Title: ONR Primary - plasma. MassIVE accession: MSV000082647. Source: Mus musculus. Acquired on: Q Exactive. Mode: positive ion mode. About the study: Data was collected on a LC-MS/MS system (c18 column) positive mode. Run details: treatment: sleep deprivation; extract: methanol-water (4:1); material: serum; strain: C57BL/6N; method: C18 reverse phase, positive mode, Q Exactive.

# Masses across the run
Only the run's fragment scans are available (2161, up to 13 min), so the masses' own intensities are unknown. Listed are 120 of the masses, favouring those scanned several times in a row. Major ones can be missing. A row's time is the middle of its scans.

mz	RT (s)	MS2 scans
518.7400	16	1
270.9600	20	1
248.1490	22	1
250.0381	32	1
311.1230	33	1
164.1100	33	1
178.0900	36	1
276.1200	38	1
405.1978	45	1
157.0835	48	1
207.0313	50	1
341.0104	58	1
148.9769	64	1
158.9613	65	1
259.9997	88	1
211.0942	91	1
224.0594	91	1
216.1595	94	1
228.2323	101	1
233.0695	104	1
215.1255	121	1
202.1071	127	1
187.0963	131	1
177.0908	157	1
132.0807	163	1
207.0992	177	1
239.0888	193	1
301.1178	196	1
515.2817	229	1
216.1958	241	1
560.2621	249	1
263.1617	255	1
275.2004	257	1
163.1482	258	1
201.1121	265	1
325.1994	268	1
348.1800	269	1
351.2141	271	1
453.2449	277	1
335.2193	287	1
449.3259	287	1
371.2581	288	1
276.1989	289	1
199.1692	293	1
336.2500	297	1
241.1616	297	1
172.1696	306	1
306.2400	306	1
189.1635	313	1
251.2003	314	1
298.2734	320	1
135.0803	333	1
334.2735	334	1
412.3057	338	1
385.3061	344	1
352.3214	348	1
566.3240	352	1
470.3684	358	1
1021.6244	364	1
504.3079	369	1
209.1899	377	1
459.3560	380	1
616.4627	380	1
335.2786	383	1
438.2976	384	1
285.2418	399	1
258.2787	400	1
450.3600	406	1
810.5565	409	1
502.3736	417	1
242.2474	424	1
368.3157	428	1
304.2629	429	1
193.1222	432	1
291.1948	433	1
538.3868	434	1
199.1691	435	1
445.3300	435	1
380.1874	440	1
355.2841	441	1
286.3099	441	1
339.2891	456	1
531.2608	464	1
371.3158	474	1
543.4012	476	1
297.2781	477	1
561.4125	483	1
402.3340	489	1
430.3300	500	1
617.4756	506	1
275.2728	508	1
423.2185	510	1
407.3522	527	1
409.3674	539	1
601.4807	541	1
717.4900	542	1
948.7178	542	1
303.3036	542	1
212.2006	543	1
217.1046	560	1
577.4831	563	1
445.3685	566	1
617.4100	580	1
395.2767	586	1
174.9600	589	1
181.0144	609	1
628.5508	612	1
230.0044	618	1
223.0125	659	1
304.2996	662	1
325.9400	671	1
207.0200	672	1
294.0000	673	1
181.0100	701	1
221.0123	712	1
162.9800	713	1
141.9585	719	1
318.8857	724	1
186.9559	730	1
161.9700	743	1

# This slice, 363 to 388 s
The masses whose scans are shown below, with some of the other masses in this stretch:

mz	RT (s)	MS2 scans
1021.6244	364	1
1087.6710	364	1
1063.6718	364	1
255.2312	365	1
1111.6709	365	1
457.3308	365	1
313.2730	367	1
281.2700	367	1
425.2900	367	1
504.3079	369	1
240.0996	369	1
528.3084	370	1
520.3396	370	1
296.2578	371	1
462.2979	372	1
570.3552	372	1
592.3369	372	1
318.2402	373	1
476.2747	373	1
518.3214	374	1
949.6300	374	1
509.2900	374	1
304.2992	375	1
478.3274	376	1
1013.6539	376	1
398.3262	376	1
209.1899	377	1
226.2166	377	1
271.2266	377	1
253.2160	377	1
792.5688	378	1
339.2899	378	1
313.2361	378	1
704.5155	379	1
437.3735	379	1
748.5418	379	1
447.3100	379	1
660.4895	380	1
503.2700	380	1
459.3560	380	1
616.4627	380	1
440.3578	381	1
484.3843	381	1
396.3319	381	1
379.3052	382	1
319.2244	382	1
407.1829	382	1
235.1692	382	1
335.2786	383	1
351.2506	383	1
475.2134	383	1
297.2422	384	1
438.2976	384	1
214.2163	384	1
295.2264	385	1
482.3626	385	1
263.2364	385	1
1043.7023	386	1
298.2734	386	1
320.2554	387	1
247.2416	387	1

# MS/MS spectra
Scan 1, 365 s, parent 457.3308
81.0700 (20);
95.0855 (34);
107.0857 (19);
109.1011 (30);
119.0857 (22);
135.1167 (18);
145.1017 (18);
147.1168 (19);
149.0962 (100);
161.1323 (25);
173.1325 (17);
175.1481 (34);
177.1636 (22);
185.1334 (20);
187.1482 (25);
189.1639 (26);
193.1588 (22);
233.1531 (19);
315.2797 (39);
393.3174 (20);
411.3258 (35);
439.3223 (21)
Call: C29H45O4+; most likely C29H44O4 as [M+H]+. No structure assigned.
Peak assignments:
- 439.3223 C29H43O3+ loss of H2O
- 411.3258 C28H43O2+ loss of CH2O2
- 233.1531 C15H21O2+
- 193.1588 C13H21O+
- 189.1639 C14H21+
- 187.1482 C14H19+
- 185.1334 C14H17+
- 177.1636 C13H21+
- 175.1481 C13H19+
- 173.1325 C13H17+
- 161.1323 C12H17+
- 149.0962 C10H13O+
- 147.1168 C11H15+
- 145.1017 C11H13+
- 135.1167 C10H15+
- 119.0857 C9H11+
- 109.1011 C8H13+
- 107.0857 C8H11+
- 95.0855 C7H11+
- 81.0700 C6H9+
Ranked candidates for C29H44O4 [M+H]+:
- 30-Norhederagenin, C=C1CCC2(C(=O)O)CCC3(C)C(=CCC4C5(C)CCC(O)C(C)(CO)C5CCC43C)C2C1: 11%
- CC(C)=CCCC1=C2C(CC3(C)C2CC(O)C2C4(C)CCC(O)C(C)C4CCC23C)OC1=O: 4%
- not listed: 85%

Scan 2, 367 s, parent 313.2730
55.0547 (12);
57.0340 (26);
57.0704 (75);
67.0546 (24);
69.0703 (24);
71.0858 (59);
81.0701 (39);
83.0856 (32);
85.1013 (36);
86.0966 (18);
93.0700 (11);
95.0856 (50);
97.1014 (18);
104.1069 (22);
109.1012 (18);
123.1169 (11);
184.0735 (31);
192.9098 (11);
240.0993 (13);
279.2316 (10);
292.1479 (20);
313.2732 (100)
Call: By mass alone: 123.1169 C9H15+, 109.1012 C8H13+, 104.1069 C5H14NO+, 97.1014 C7H13+, 95.0856 C7H11+, 93.0700 C7H9+, 86.0966 C5H12N+, 85.1013 C6H13+, 83.0856 C6H11+, 81.0701 C6H9+, 71.0858 C5H11+, 69.0703 C5H9+, 67.0546 C5H7+, 57.0704 C4H9+, 57.0340 C3H5O+, 55.0547 C4H7+. No confident formula. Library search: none.

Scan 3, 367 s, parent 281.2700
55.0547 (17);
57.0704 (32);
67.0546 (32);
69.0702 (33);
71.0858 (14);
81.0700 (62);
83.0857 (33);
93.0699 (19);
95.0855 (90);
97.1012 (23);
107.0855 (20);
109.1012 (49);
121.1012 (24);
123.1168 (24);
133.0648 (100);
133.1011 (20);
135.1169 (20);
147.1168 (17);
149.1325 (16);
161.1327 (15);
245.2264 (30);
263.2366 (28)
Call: By mass alone: 81.0700 C6H9+, 71.0858 C5H11+, 69.0702 C5H9+, 67.0546 C5H7+, 57.0704 C4H9+, 55.0547 C4H7+. No confident formula. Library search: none.

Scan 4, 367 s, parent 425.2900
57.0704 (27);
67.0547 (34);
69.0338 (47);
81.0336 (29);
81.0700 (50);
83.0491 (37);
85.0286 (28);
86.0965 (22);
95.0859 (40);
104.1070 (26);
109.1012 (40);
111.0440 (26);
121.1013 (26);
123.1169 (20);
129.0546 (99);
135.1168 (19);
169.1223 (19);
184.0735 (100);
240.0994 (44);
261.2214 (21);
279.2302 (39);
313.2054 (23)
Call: By mass alone: 169.1223 C10H17O2+, 135.1168 C10H15+, 129.0546 C6H9O3+, 123.1169 C9H15+, 121.1013 C9H13+, 111.0440 C6H7O2+, 109.1012 C8H13+, 104.1070 C5H14NO+, 95.0859 C7H11+, 86.0965 C5H12N+, 85.0286 C4H5O2+, 83.0491 C5H7O+, 81.0700 C6H9+, 81.0336 C5H5O+, 69.0338 C4H5O+, 67.0547 C5H7+, 57.0704 C4H9+. No confident formula. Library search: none.

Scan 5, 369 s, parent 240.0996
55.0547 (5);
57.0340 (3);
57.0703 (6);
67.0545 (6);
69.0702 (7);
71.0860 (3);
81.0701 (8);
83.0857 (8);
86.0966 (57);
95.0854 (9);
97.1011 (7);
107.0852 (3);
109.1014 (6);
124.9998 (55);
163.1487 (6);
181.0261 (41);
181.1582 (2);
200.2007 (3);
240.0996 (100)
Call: Ion formula probably C8H19NO5P+.
Peak assignments:
- 240.0996 precursor
- 181.0261 C5H10O5P+ loss of C3H9N
- 124.9998 C2H6O4P+
- 109.1014 C8H13+
- 107.0852 C8H11+
- 97.1011 C7H13+
- 95.0854 C7H11+
- 86.0966 C5H12N+
- 83.0857 C6H11+
- 81.0701 C6H9+
- 71.0860 C5H11+
- 69.0702 C5H9+
- 67.0545 C5H7+
- 57.0703 C4H9+
- 57.0340 C3H5O+
- 55.0547 C4H7+

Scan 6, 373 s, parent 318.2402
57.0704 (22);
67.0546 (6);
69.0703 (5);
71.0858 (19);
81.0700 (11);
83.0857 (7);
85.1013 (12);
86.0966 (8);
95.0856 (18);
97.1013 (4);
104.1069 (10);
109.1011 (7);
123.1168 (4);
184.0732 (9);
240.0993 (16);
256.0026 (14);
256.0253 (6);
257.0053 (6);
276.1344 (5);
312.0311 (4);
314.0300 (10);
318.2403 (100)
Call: By mass alone: 123.1168 C9H15+, 109.1011 C8H13+, 104.1069 C5H14NO+, 97.1013 C7H13+, 95.0856 C7H11+, 86.0966 C5H12N+, 85.1013 C6H13+, 83.0857 C6H11+, 81.0700 C6H9+, 71.0858 C5H11+, 69.0703 C5H9+, 67.0546 C5H7+, 57.0704 C4H9+. No confident formula. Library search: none.

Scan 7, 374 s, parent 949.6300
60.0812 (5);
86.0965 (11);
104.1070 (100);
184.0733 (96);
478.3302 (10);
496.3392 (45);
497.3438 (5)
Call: By mass alone: 104.1070 C5H14NO+, 86.0965 C5H12N+. No confident formula. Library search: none.

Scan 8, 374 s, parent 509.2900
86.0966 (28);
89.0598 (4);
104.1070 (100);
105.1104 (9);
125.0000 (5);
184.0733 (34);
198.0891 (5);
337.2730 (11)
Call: By mass alone: 104.1070 C5H14NO+, 86.0966 C5H12N+. No confident formula. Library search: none.

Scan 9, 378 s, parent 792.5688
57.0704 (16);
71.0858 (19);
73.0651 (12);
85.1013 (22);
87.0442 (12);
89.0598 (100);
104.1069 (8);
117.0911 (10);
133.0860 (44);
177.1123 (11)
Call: [M+NH4]+ of C38H78O15; probably CCCCCCCCCCOCCOCCOCCOCCOCCOCCOCCOCCOCCOCCOCCOCCOCCOCCO or a near isomer. Class: Organooxygen compounds.
Peak assignments:
- 177.1123 C8H17O4+
- 133.0860 C6H13O3+
- 117.0911 C6H13O2+
- 89.0598 C4H9O2+
- 87.0442 C4H7O2+
- 85.1013 C6H13+
- 73.0651 C4H9O+
- 71.0858 C5H11+
- 57.0704 C4H9+

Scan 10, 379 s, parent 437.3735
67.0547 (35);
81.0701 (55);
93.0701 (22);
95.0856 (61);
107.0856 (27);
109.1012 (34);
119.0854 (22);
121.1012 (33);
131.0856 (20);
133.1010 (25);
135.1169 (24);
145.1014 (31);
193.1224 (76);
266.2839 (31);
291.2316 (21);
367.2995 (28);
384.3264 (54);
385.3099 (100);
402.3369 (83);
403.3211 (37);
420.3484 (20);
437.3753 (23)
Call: Ion formula probably C26H49N2O3+.
Peak assignments:
- 437.3753 precursor
- 420.3484 C26H46NO3+ loss of NH3
- 402.3369 C26H44NO2+ loss of H2O + NH3
- 384.3264 C26H42NO+ loss of 2 H2O + NH3
- 291.2316 C19H31O2+
- 266.2839 C18H36N+
- 193.1224 C12H17O2+
- 145.1014 C11H13+
- 135.1169 C10H15+
- 133.1010 C10H13+
- 131.0856 C10H11+
- 121.1012 C9H13+
- 119.0854 C9H11+
- 109.1012 C8H13+
- 107.0856 C8H11+
- 95.0856 C7H11+
- 93.0701 C7H9+
- 81.0701 C6H9+
- 67.0547 C5H7+

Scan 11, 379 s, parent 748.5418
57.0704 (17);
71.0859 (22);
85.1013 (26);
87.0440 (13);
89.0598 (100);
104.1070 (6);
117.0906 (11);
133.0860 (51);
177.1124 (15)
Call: [M+NH4]+ of C36H74O14; a weak lead is CCCCCCCCCCOCCOCCOCCOCCOCCOCCOCCOCCOCCOCCOCCOCCOCCO or something close to it. Class: Organooxygen compounds.
Peak assignments:
- 177.1124 C8H17O4+
- 133.0860 C6H13O3+
- 117.0906 C6H13O2+
- 89.0598 C4H9O2+
- 87.0440 C4H7O2+
- 85.1013 C6H13+
- 71.0859 C5H11+
- 57.0704 C4H9+
Ranked candidates for C36H74O14 [M+NH4]+:
- CCCCCCCCCCOCCOCCOCCOCCOCCOCCOCCOCCOCCOCCOCCOCCOCCO: 48%
- not listed: 52%

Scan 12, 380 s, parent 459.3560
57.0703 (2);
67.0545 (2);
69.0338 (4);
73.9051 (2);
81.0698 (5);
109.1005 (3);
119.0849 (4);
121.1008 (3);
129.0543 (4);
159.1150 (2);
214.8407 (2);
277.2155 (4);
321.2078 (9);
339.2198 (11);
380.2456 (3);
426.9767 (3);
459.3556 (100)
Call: Ion formula probably C26H48N2NaO3+. This ion alone may not settle the call.
Peak assignments:
- 459.3556 precursor
- 277.2155 C18H29O2+
- 129.0543 C6H9O3+
- 121.1008 C9H13+
- 119.0849 C9H11+
- 109.1005 C8H13+
- 81.0698 C6H9+
- 69.0338 C4H5O+
- 67.0545 C5H7+
- 57.0703 C4H9+

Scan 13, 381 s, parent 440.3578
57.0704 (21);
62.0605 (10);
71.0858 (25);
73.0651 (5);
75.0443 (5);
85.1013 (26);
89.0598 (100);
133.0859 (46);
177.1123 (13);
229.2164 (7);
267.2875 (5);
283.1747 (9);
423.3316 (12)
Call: [M+NH4]+ of C22H46O7; a weak lead is CCCCCCCCCCOCCOCCOCCOCCOCCOCCO or something close to it. Class: Organooxygen compounds.
Peak assignments:
- 423.3316 C22H47O7+ loss of NH3
- 283.1747 C12H27O7+
- 229.2164 C14H29O2+
- 177.1123 C8H17O4+
- 133.0859 C6H13O3+
- 89.0598 C4H9O2+
- 85.1013 C6H13+
- 75.0443 C3H7O2+
- 73.0651 C4H9O+
- 71.0858 C5H11+
- 57.0704 C4H9+

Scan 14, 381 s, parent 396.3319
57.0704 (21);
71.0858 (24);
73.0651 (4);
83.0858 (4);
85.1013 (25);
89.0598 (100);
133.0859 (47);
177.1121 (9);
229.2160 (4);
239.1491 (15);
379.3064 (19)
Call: [M+NH4]+ of C20H42O6; a weak lead is 2-[2-[2-[2-(2-decoxyethoxy)ethoxy]ethoxy]ethoxy]ethanol, CCCCCCCCCCOCCOCCOCCOCCOCCO or something close to it. Class: Organooxygen compounds.
Peak assignments:
- 379.3064 C20H43O6+ loss of NH3
- 239.1491 C10H23O6+
- 177.1121 C8H17O4+
- 133.0859 C6H13O3+
- 89.0598 C4H9O2+
- 85.1013 C6H13+
- 83.0858 C6H11+
- 73.0651 C4H9O+
- 71.0858 C5H11+
- 57.0704 C4H9+

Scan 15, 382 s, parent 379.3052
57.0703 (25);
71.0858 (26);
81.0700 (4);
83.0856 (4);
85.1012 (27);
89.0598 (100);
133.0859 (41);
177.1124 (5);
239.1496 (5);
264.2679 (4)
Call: Elutes with scan 14, and together they fit one molecule, C20H42O6, as [M+NH4]+ there and [M+H]+ here. That would make the ion C20H43O6+.
Peak assignments:
- 239.1496 C10H23O6+
- 177.1124 C8H17O4+
- 133.0859 C6H13O3+
- 89.0598 C4H9O2+
- 85.1012 C6H13+
- 83.0856 C6H11+
- 71.0858 C5H11+
- 57.0703 C4H9+

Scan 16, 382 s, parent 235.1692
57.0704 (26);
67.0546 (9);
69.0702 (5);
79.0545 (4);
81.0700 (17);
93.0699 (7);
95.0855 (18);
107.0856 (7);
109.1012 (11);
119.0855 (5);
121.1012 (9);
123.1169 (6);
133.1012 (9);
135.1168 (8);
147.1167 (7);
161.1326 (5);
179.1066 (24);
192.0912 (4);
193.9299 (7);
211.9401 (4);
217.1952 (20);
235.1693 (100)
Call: C15H23O2+; most likely C15H22O2 as [M+H]+. No structure assigned.
Peak assignments:
- 235.1693 precursor
- 179.1066 C11H15O2+ loss of C4H8
- 161.1326 C12H17+ loss of C3H6O2
- 147.1167 C11H15+ loss of C4H8O2
- 135.1168 C10H15+
- 133.1012 C10H13+
- 123.1169 C9H15+
- 121.1012 C9H13+
- 119.0855 C9H11+
- 109.1012 C8H13+
- 107.0856 C8H11+
- 95.0855 C7H11+
- 93.0699 C7H9+
- 81.0700 C6H9+
- 79.0545 C6H7+
- 69.0702 C5H9+
- 67.0546 C5H7+
- 57.0704 C4H9+
Ranked candidates for C15H22O2 [M+H]+:
- 3,5-Ditert-butyl-4-hydroxybenzaldehyde, CC(C)(C)c1cc(C=O)cc(C(C)(C)C)c1O: 22%
- 3,5-Di-tert-butylsalicylaldehyde, CC(C)(C)c1cc(C=O)c(O)c(C(C)(C)C)c1: 13%
- 3,5-Di-tert-butylbenzoic acid, CC(C)(C)c1cc(C(=O)O)cc(C(C)(C)C)c1: 4%
- not listed: 61%

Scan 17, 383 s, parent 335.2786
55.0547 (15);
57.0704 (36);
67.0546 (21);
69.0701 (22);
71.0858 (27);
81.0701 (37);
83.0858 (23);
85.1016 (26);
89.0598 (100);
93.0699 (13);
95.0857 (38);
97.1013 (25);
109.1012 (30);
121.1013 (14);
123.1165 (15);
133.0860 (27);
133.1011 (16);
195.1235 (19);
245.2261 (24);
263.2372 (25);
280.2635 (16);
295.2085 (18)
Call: C18H39O5+; most likely C18H38O5 as [M+H]+. No structure assigned.
Peak assignments:
- 263.2372 C18H31O+
- 245.2261 C18H29+
- 195.1235 C8H19O5+
- 133.1011 C10H13+
- 123.1165 C9H15+
- 121.1013 C9H13+
- 109.1012 C8H13+
- 97.1013 C7H13+
- 95.0857 C7H11+
- 93.0699 C7H9+
- 85.1016 C6H13+
- 83.0858 C6H11+
- 81.0701 C6H9+
- 71.0858 C5H11+
- 69.0701 C5H9+
- 67.0546 C5H7+
- 57.0704 C4H9+
- 55.0547 C4H7+
Ranked candidates for C18H38O5 [M+H]+:
- 2-[2-[2-(2-decoxyethoxy)ethoxy]ethoxy]ethanol, CCCCCCCCCCOCCOCCOCCOCCO: 22%
- not listed: 78%

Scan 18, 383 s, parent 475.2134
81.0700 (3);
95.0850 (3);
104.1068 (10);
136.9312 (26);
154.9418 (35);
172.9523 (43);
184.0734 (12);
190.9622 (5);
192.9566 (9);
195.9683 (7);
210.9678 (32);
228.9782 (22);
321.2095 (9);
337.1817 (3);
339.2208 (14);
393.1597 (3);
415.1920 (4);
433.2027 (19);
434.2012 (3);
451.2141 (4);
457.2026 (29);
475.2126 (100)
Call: Mass differences fit H2O to 457.2026, C2H2O to 433.2027. By mass alone: 104.1068 C5H14NO+, 95.0850 C7H11+, 81.0700 C6H9+. No confident formula. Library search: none.

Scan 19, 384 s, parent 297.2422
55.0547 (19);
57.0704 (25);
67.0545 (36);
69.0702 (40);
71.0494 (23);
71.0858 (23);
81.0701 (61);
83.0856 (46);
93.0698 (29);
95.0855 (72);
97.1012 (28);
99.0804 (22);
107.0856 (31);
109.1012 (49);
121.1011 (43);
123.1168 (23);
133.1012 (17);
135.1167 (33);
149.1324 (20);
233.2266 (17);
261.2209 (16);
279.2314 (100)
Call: The ion is C18H33O3+.
Peak assignments:
- 279.2314 C18H31O2+ loss of H2O
- 261.2209 C18H29O+ loss of 2 H2O
- 233.2266 C17H29+ loss of CH2O2 + H2O
- 149.1324 C11H17+
- 135.1167 C10H15+
- 133.1012 C10H13+
- 123.1168 C9H15+
- 121.1011 C9H13+
- 109.1012 C8H13+
- 107.0856 C8H11+
- 99.0804 C6H11O+
- 97.1012 C7H13+
- 95.0855 C7H11+
- 93.0698 C7H9+
- 83.0856 C6H11+
- 81.0701 C6H9+
- 71.0858 C5H11+
- 71.0494 C4H7O+
- 69.0702 C5H9+
- 67.0545 C5H7+
- 57.0704 C4H9+
- 55.0547 C4H7+

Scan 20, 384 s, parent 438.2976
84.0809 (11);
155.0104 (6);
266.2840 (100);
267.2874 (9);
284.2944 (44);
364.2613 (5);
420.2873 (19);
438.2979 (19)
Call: LPE O-16:1, C21H44NO6P, [M+H]+ (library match). The chain is known only by its carbons and double bonds. (ether lysophosphatidylethanolamine).
Peak assignments:
- 438.2979 precursor
- 420.2873 C21H43NO5P+ loss of H2O
- 364.2613 C18H39NO4P+ loss of C3H6O2
- 284.2944 C18H38NO+
- 266.2840 C18H36N+
- 155.0104 C3H8O5P+
- 84.0809 C5H10N+

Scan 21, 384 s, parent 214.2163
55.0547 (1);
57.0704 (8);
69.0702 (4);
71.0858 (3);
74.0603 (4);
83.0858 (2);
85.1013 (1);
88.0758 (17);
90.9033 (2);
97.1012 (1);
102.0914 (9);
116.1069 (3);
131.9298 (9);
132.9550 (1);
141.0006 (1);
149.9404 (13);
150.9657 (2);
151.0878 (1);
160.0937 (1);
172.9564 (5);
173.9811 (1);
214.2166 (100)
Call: C13H28NO+; most likely C13H27NO as [M+H]+. No structure assigned.
Peak assignments:
- 214.2166 precursor
- 116.1069 C6H14NO+ loss of C7H14
- 102.0914 C5H12NO+
- 97.1012 C7H13+
- 88.0758 C4H10NO+
- 85.1013 C6H13+
- 83.0858 C6H11+
- 74.0603 C3H8NO+
- 71.0858 C5H11+
- 69.0702 C5H9+
- 57.0704 C4H9+
- 55.0547 C4H7+
Ranked candidates for C13H27NO [M+H]+:
- Tridecanamide, CCCCCCCCCCCCC(N)=O: 50%
- not listed: 50%

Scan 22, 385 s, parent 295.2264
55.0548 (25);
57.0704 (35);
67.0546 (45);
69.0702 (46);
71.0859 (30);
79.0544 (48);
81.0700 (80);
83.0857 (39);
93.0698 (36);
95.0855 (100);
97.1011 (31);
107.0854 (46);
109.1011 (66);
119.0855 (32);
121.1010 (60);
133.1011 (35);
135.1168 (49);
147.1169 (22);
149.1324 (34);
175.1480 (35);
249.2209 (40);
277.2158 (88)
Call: The ion is C18H31O3+.
Peak assignments:
- 277.2158 C18H29O2+ loss of H2O
- 249.2209 C17H29O+ loss of CH2O2
- 175.1480 C13H19+
- 149.1324 C11H17+
- 147.1169 C11H15+
- 135.1168 C10H15+
- 133.1011 C10H13+
- 121.1010 C9H13+
- 119.0855 C9H11+
- 109.1011 C8H13+
- 107.0854 C8H11+
- 97.1011 C7H13+
- 95.0855 C7H11+
- 93.0698 C7H9+
- 83.0857 C6H11+
- 81.0700 C6H9+
- 79.0544 C6H7+
- 71.0859 C5H11+
- 69.0702 C5H9+
- 67.0546 C5H7+
- 57.0704 C4H9+
- 55.0548 C4H7+

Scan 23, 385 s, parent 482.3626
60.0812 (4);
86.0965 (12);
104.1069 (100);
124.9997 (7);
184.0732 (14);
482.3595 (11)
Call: Likely the lipid LPC O-16:0 (C24H52NO6P, [M+H]+).
Peak assignments:
- 482.3595 precursor
- 184.0732 C5H15NO4P+
- 124.9997 C2H6O4P+
- 104.1069 C5H14NO+
- 86.0965 C5H12N+
- 60.0812 C3H10N+

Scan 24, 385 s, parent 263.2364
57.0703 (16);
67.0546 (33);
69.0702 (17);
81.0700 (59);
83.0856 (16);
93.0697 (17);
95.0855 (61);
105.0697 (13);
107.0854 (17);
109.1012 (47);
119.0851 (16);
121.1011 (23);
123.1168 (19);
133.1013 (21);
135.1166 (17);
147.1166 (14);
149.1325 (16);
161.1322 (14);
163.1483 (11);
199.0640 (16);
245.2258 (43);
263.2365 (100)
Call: The ion is C18H31O+. Class: Fatty Acyls.
Peak assignments:
- 263.2365 precursor
- 245.2258 C18H29+ loss of H2O
- 163.1483 C12H19+
- 161.1322 C12H17+
- 149.1325 C11H17+
- 147.1166 C11H15+
- 135.1166 C10H15+
- 133.1013 C10H13+
- 123.1168 C9H15+
- 121.1011 C9H13+
- 119.0851 C9H11+
- 109.1012 C8H13+
- 107.0854 C8H11+
- 105.0697 C8H9+
- 95.0855 C7H11+
- 93.0697 C7H9+
- 83.0856 C6H11+
- 81.0700 C6H9+
- 69.0702 C5H9+
- 67.0546 C5H7+
- 57.0703 C4H9+

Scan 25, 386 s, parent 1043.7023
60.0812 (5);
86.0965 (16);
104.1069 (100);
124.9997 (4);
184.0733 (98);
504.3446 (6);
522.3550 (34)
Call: The ion is C52H105N2O14P2+. Class: Glycerophospholipids.
Peak assignments:
- 504.3446 C26H51NO6P+
- 184.0733 C5H15NO4P+
- 124.9997 C2H6O4P+
- 104.1069 C5H14NO+
- 86.0965 C5H12N+
- 60.0812 C3H10N+

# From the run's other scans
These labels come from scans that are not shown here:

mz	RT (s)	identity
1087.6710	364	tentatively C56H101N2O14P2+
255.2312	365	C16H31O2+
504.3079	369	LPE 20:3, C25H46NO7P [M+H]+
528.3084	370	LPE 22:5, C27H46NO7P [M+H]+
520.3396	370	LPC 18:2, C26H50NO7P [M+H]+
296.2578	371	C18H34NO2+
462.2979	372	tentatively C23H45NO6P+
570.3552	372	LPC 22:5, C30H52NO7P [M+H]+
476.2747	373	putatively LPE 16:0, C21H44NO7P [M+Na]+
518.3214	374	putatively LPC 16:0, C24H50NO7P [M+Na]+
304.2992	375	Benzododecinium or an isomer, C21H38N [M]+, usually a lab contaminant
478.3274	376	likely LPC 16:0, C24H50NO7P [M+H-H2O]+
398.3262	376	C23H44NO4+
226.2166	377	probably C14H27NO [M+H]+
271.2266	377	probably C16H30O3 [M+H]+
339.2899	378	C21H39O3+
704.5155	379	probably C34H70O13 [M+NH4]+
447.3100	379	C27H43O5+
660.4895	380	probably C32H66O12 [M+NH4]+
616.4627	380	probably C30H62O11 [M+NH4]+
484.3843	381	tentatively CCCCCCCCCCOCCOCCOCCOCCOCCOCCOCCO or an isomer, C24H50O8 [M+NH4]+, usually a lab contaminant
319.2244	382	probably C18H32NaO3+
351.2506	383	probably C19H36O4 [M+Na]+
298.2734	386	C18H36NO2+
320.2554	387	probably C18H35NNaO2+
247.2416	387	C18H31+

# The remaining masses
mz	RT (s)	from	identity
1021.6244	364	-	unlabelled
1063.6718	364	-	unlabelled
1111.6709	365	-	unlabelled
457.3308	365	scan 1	probably C29H44O4 [M+H]+
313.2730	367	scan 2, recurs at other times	unlabelled (perhaps background, or a peak's tail)
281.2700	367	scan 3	unlabelled
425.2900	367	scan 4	unlabelled
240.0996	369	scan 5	tentatively C8H19NO5P+
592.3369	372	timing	probably [M+Na]+ of the molecule that gives 570.3552 (LPC 22:5)
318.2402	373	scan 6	unlabelled
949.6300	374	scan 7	unlabelled
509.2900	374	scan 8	unlabelled
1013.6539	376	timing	probably [2M+Na]+ of the molecule that gives 518.3214 (putatively LPC 16:0)
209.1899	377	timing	probably [M+H-NH3]+ of the molecule that gives 226.2166 (C14H27NO)
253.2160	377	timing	probably [M+H-H2O]+ of the molecule that gives 271.2266 (C16H30O3)
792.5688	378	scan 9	likely CCCCCCCCCCOCCOCCOCCOCCOCCOCCOCCOCCOCCOCCOCCOCCOCCOCCO or an isomer, C38H78O15 [M+NH4]+, usually a lab contaminant
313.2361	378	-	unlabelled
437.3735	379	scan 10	tentatively C26H49N2O3+
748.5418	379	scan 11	tentatively CCCCCCCCCCOCCOCCOCCOCCOCCOCCOCCOCCOCCOCCOCCOCCOCCO or an isomer, C36H74O14 [M+NH4]+, usually a lab contaminant
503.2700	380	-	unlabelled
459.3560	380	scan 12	tentatively C26H48N2NaO3+
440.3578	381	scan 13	tentatively CCCCCCCCCCOCCOCCOCCOCCOCCOCCO or an isomer, C22H46O7 [M+NH4]+, usually a lab contaminant
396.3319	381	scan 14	tentatively 2-[2-[2-[2-(2-decoxyethoxy)ethoxy]ethoxy]ethoxy]ethanol or an isomer, C20H42O6 [M+NH4]+, usually a lab contaminant
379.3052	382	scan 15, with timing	probably [M+H]+ of the molecule that gives 396.3319 (C20H42O6), usually a lab contaminant
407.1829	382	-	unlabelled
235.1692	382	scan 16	probably C15H22O2 [M+H]+
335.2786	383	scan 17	probably C18H38O5 [M+H]+
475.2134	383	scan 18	unlabelled
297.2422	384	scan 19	C18H33O3+
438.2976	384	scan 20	putatively LPE O-16:1, C21H44NO6P [M+H]+
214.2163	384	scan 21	probably C13H27NO [M+H]+
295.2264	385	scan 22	C18H31O3+
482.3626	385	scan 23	likely LPC O-16:0, C24H52NO6P [M+H]+
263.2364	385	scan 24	C18H31O+
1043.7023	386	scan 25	C52H105N2O14P2+

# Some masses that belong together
- At 372 s, 2 masses probably come from one molecule, LPC 22:5 (C30H52NO7P): 570.3552 [M+H]+ and 592.3369 [M+Na]+.
- At 374 s, 2 masses probably come from one molecule, putatively LPC 16:0 (C24H50NO7P): 518.3214 [M+Na]+ and 1013.6539 [2M+Na]+.
- At 377 s, 2 masses probably come from one molecule, C14H27NO: 226.2166 [M+H]+ and 209.1899 [M+H-NH3]+.
- At 377 s, 2 masses probably come from one molecule, C16H30O3: 271.2266 [M+H]+ and 253.2160 [M+H-H2O]+.
- At 381 s, 2 masses probably come from one molecule, tentatively 2-[2-[2-[2-(2-decoxyethoxy)ethoxy]ethoxy]ethoxy]ethanol or an isomer (C20H42O6), usually a lab contaminant: 396.3319 [M+NH4]+ and 379.3052 [M+H]+.